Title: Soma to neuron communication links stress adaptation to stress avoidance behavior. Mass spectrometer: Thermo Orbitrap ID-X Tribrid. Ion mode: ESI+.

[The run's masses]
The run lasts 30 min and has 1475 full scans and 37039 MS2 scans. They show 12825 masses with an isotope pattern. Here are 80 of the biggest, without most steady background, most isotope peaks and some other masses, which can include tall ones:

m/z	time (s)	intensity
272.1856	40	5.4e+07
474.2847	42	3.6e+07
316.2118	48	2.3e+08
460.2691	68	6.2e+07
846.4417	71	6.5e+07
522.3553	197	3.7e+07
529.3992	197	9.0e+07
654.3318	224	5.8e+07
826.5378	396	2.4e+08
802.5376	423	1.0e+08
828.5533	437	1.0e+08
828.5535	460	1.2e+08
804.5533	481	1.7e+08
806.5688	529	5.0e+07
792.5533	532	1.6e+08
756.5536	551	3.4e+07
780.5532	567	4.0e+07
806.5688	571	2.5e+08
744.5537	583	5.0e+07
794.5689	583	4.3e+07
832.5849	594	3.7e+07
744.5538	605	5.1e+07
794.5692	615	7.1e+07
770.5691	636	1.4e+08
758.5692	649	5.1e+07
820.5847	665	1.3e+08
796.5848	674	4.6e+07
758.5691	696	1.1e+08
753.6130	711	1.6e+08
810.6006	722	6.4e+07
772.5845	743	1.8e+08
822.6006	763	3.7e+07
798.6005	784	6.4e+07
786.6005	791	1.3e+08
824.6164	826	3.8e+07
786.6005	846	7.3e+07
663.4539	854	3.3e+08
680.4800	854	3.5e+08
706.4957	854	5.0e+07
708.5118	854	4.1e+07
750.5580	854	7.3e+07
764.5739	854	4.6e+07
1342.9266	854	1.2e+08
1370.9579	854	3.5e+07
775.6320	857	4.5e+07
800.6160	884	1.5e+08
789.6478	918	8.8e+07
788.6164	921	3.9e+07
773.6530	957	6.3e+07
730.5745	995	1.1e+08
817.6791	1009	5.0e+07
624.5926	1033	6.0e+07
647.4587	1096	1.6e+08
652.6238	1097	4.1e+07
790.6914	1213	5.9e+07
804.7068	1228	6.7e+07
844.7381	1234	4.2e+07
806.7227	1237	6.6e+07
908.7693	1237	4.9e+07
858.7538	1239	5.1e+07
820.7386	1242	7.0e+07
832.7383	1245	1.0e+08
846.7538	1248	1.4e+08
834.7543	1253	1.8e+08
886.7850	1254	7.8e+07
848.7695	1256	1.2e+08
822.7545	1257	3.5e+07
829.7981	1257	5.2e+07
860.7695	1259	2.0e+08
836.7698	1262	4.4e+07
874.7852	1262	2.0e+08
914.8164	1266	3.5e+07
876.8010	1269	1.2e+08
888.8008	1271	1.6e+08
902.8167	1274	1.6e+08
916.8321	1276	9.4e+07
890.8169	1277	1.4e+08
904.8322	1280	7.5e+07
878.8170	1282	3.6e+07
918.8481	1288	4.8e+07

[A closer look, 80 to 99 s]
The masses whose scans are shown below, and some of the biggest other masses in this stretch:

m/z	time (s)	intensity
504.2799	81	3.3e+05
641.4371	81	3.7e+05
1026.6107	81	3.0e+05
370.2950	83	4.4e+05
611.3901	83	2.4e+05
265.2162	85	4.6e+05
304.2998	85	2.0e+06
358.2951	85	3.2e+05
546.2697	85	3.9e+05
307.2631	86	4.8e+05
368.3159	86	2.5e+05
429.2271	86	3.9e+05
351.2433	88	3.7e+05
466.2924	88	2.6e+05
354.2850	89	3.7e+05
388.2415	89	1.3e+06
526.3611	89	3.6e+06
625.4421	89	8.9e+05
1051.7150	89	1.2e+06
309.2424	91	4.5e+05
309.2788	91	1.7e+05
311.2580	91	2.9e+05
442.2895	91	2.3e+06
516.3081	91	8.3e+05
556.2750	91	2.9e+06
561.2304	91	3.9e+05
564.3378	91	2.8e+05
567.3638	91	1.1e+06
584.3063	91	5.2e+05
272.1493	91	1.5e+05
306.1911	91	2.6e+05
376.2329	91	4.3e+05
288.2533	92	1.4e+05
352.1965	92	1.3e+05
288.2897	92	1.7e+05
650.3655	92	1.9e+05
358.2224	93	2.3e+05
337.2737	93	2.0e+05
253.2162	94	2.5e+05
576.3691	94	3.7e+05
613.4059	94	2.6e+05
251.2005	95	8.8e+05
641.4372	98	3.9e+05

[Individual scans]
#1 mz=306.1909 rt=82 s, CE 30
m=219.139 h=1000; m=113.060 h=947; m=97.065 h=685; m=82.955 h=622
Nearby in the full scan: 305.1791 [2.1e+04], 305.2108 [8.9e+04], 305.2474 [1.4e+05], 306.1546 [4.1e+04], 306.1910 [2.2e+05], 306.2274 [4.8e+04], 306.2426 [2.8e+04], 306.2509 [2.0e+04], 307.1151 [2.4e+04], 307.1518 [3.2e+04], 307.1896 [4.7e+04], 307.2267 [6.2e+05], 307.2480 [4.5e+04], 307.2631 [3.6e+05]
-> Tentative composition C14H28NO6+. A better scan would help confirm this.
Peak formulas, by exact mass:
97.065: C6H9O+
113.060: C6H9O2+

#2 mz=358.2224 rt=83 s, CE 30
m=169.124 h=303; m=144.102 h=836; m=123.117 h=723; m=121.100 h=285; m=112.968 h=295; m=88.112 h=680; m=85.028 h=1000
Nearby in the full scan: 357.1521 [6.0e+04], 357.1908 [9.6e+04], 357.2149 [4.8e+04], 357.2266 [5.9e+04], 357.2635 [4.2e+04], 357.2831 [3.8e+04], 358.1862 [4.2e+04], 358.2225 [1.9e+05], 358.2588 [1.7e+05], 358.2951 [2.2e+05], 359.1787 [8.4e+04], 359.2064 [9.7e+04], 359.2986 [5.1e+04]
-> Tentative composition C18H32NO6+. Likely class: Fatty Acyls. The spectrum may be mixed.
Peak formulas, by exact mass:
85.028: C4H5O2+
88.112: C5H14N+
123.117: C9H15+
144.102: C7H14NO2+

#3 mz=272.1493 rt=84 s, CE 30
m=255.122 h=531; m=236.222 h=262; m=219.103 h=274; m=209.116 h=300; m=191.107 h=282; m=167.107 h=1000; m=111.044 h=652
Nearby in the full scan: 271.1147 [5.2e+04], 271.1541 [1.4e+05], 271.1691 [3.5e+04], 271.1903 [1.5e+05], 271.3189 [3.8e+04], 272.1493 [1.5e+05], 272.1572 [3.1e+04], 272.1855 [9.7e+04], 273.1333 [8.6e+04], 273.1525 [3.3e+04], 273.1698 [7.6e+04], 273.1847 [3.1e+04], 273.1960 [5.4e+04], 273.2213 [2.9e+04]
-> Tentative composition C13H22NO5+. The spectrum may be mixed.
Peak formulas, by exact mass:
111.044: C6H7O2+
167.107: C10H15O2+
191.107: C12H15O2+
209.116: C12H17O3+ loss of CH5NO2
255.122: C13H19O5+ loss of NH3

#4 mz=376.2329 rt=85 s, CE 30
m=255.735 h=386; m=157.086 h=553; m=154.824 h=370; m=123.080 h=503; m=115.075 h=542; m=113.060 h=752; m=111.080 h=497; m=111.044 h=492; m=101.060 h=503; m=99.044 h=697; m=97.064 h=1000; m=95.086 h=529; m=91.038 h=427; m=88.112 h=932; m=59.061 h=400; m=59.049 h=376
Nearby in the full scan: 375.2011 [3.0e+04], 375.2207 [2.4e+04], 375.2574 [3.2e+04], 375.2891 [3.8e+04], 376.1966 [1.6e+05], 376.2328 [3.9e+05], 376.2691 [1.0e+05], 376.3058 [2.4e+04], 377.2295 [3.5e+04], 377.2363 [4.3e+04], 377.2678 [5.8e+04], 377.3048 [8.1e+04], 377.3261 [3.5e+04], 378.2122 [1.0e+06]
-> Tentative composition C18H34NO7+. A better scan would help confirm this.
Peak formulas, by exact mass:
59.049: C3H7O+
88.112: C5H14N+
91.038: C3H7O3+
95.086: C7H11+
97.064: C6H9O+
99.044: C5H7O2+
101.060: C5H9O2+
111.044: C6H7O2+
111.080: C7H11O+
113.060: C6H9O2+
115.075: C6H11O2+
123.080: C8H11O+
157.086: C8H13O3+

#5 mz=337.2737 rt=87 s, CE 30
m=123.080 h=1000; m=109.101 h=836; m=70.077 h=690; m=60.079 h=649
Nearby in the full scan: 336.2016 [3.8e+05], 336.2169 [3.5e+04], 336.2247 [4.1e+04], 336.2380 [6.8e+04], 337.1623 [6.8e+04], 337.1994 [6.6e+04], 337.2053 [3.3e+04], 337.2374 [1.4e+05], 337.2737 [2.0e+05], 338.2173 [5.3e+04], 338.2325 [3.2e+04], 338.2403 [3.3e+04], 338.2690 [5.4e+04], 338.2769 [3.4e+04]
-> Tentative composition C21H37O3+. The spectrum may be mixed.
Peak formulas, by exact mass:
109.101: C8H13+
123.080: C8H11O+

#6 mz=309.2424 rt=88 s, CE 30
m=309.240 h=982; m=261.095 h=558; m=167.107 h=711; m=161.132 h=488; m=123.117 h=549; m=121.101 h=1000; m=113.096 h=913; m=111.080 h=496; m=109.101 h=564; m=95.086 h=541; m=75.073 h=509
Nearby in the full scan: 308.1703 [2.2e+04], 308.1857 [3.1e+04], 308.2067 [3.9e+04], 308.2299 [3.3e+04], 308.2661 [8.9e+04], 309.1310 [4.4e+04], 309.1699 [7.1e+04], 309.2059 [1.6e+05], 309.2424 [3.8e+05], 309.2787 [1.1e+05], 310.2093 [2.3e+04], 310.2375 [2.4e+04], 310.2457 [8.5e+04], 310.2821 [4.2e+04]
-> Tentative composition C19H33O3+. The spectrum may be mixed.
Peak formulas, by exact mass:
95.086: C7H11+
109.101: C8H13+
111.080: C7H11O+
113.096: C7H13O+
121.101: C9H13+
123.117: C9H15+
161.132: C12H17+
167.107: C10H15O2+
309.240: precursor
Chance of each structure for C19H32O3 [M+H]+:
0.10 C=CCCCCCC(O)C(CC=CCC=CCC)OC(C)=O
0.90 none of these

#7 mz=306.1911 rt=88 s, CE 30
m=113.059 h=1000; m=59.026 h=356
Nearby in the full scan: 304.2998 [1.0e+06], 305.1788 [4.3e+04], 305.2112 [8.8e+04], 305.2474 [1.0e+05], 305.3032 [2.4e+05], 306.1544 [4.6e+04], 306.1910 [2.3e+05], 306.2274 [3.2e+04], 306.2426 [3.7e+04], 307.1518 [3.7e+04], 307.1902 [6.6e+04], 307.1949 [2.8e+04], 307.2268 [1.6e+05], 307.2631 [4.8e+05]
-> Tentative composition C14H28NO6+. A better scan would help confirm this. The spectrum may be mixed.
Peak formulas, by exact mass:
113.059: C6H9O2+

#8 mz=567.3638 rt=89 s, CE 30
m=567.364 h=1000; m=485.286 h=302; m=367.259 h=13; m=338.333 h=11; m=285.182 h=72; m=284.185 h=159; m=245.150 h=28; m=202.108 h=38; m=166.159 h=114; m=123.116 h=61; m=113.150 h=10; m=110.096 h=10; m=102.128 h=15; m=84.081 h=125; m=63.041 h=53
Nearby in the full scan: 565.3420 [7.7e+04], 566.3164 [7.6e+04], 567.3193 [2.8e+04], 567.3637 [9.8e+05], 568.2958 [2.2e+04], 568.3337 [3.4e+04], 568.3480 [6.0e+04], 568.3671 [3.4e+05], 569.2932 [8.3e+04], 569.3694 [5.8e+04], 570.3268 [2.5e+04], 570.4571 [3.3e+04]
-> Tentative composition C30H51N2O8+. A better scan would help confirm this.
Peak formulas, by exact mass:
84.081: C5H10N+
102.128: C6H16N+
123.116: C9H15+
166.159: C11H20N+
202.108: C9H16NO4+
284.185: C15H26NO4+
367.259: C20H35N2O4+
485.286: C24H41N2O8+ loss of C6H10
567.364: precursor

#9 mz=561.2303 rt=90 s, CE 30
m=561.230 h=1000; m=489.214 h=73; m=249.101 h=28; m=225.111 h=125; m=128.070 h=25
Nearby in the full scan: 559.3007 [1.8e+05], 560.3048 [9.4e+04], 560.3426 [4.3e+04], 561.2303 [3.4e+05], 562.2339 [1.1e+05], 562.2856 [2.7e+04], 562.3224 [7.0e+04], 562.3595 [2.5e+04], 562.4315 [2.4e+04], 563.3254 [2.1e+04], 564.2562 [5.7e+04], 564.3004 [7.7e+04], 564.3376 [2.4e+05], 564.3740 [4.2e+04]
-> Tentative composition C27H38NaO11+. Another ion of the same compound would help confirm this.

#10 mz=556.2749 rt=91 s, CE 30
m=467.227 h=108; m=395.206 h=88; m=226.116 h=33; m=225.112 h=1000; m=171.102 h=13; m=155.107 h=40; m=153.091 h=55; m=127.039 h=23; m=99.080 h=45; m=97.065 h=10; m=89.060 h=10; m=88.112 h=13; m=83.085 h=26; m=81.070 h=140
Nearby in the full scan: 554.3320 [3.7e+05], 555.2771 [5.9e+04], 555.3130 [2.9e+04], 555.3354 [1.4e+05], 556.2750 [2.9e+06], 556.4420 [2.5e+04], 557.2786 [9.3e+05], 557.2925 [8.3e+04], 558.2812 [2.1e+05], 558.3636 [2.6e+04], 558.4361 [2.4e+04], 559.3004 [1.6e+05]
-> Likely formula C27H38O11 ([M+NH4]+, ion C27H42NO11+). Likely class: Carboxylic acids and derivatives.
Peak formulas, by exact mass:
81.070: C6H9+
99.080: C6H11O+
153.091: C9H13O2+
155.107: C9H15O2+
225.112: C12H17O4+
395.206: C21H31O7+
467.227: C24H35O9+ loss of C3H7NO2
Chance of each structure for C27H38O11 [M+NH4]+:
0.46 C=CC(=O)OCC(CC)(COCCC(=O)OCC(CC)(COC(=O)C=C)COC(=O)C=C)COC(=O)C=C
0.04 C=CC(=O)OCCC(=O)OCC(CC)(COCC(CC)(COC(=O)C=C)COC(=O)C=C)COC(=O)C=C (in silico)
0.50 none of these

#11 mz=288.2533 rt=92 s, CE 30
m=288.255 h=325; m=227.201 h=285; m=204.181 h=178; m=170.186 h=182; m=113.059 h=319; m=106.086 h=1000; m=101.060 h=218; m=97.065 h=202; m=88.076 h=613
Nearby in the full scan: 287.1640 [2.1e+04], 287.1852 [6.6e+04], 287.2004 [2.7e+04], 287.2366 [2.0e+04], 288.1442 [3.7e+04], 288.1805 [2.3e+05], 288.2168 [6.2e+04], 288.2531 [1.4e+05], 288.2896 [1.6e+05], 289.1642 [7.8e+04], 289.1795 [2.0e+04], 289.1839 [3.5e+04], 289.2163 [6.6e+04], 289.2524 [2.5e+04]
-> [M+H]+ of C16H33NO3: Lauryl diethanolamide, CCCCCCCCCCCC(=O)N(CCO)CCO, or an isomer much like it. Likely class: Fatty Acyls.
Peak formulas, by exact mass:
88.076: C4H10NO+
97.065: C6H9O+
101.060: C5H9O2+
106.086: C4H12NO2+
113.059: C6H9O2+
227.201: C14H27O2+ loss of C2H7NO
288.255: precursor
Chance of each structure for C16H33NO3 [M+H]+:
0.15 Lauryl diethanolamide, CCCCCCCCCCCC(=O)N(CCO)CCO
0.85 none of these

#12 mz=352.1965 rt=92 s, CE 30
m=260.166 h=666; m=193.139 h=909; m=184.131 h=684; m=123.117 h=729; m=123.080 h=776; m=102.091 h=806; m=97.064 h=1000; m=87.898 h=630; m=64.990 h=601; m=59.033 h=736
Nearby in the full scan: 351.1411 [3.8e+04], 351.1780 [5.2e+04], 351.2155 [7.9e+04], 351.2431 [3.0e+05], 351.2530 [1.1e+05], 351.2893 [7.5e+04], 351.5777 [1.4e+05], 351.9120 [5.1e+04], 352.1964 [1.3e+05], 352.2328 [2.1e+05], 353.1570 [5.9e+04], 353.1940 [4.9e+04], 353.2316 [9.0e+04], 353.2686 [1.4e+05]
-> The ion is C15H30NO8+. Another ion of the same compound would help confirm this. Some main peaks are unassigned, so the spectrum may be mixed. The spectrum may be mixed.

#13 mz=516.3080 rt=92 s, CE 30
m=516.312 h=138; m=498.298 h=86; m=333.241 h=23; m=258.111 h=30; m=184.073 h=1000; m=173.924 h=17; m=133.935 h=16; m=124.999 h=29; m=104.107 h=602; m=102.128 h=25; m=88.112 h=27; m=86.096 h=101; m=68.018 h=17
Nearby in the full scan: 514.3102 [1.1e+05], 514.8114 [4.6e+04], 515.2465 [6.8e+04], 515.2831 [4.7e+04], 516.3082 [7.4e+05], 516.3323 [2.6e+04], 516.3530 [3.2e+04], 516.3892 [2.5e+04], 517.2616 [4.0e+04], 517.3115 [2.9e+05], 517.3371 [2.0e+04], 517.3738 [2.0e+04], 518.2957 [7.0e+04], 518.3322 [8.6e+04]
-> Fragments are those of a lysophosphatidylcholine. Mass fits LPC 18:4, C26H46NO7P, as [M+H]+.
Peak formulas, by exact mass:
86.096: C5H12N+
104.107: C5H14NO+
184.073: C5H15NO4P+
498.298: C26H45NO6P+ loss of H2O
516.312: precursor

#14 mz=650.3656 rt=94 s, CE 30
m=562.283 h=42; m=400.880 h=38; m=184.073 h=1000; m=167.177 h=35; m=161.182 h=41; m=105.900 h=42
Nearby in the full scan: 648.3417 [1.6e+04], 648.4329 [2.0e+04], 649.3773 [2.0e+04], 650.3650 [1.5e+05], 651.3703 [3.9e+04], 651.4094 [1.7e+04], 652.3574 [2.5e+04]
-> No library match. Formula candidates: C31H57NO11P+ 0.23.

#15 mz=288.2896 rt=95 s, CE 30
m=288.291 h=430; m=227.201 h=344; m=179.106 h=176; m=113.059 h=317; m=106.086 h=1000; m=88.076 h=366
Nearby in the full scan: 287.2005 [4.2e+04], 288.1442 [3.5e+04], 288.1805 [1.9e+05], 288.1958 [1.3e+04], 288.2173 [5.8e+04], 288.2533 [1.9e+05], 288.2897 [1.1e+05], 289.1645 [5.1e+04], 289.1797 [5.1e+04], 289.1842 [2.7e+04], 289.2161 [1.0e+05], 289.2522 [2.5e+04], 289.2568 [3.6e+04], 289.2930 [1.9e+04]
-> The ion is C17H38NO2+.
Peak formulas, by exact mass:
88.076: C4H10NO+
106.086: C4H12NO2+
288.291: precursor

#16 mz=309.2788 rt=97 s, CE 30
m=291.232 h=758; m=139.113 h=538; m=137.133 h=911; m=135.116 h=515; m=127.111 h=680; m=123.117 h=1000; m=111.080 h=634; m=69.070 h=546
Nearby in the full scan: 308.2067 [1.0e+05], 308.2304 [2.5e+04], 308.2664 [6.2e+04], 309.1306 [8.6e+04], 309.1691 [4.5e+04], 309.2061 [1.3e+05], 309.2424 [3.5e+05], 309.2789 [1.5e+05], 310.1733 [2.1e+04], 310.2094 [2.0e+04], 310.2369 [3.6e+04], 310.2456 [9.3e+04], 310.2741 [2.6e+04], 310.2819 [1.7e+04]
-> The ion is C20H37O2+.
Peak formulas, by exact mass:
69.070: C5H9+
111.080: C7H11O+
123.117: C9H15+
127.111: C8H15O+
135.116: C10H15+
137.133: C10H17+

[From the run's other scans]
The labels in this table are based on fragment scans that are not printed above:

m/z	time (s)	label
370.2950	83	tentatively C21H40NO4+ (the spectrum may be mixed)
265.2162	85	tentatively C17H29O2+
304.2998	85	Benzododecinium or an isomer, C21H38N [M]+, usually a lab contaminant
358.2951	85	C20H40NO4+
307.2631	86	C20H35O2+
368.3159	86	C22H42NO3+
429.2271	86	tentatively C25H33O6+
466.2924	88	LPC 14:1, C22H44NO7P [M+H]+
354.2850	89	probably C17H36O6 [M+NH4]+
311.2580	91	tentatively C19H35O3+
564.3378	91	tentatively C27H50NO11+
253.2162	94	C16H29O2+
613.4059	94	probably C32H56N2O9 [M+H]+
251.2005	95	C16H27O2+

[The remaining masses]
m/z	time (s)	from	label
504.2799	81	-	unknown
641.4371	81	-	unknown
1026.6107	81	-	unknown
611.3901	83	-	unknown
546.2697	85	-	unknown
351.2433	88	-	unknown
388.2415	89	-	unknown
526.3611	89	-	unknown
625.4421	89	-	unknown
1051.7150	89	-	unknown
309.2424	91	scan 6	tentatively C19H33O3+ (the spectrum may be mixed)
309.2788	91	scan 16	C20H37O2+
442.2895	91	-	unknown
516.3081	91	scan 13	LPC 18:4, C26H46NO7P [M+H]+
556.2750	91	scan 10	probably C27H38O11 [M+NH4]+
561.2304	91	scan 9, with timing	probably [M+Na]+ of the molecule that gives 556.2750 (C27H38O11)
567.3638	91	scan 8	tentatively C30H51N2O8+
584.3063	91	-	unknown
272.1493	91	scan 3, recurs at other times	tentatively C13H22NO5+ (the spectrum may be mixed) (perhaps background, or a peak's tail)
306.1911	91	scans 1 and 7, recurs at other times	tentatively C14H28NO6+ (perhaps background, or a peak's tail)
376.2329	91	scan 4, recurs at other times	tentatively C18H34NO7+ (perhaps background, or a peak's tail)
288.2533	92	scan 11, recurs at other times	Lauryl diethanolamide or an isomer, C16H33NO3 [M+H]+, usually a lab contaminant (perhaps background, or a peak's tail)
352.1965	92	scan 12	probably C15H30NO8+ (the spectrum may be mixed)
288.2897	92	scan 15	C17H38NO2+
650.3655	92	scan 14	unknown
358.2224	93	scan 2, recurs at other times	tentatively C18H32NO6+ (the spectrum may be mixed) (perhaps background, or a peak's tail)
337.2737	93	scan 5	tentatively C21H37O3+ (the spectrum may be mixed)
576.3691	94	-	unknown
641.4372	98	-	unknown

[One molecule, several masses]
- At 91 s, 2 masses probably come from one molecule, C27H38O11: 556.2750 [M+NH4]+ and 561.2304 [M+Na]+.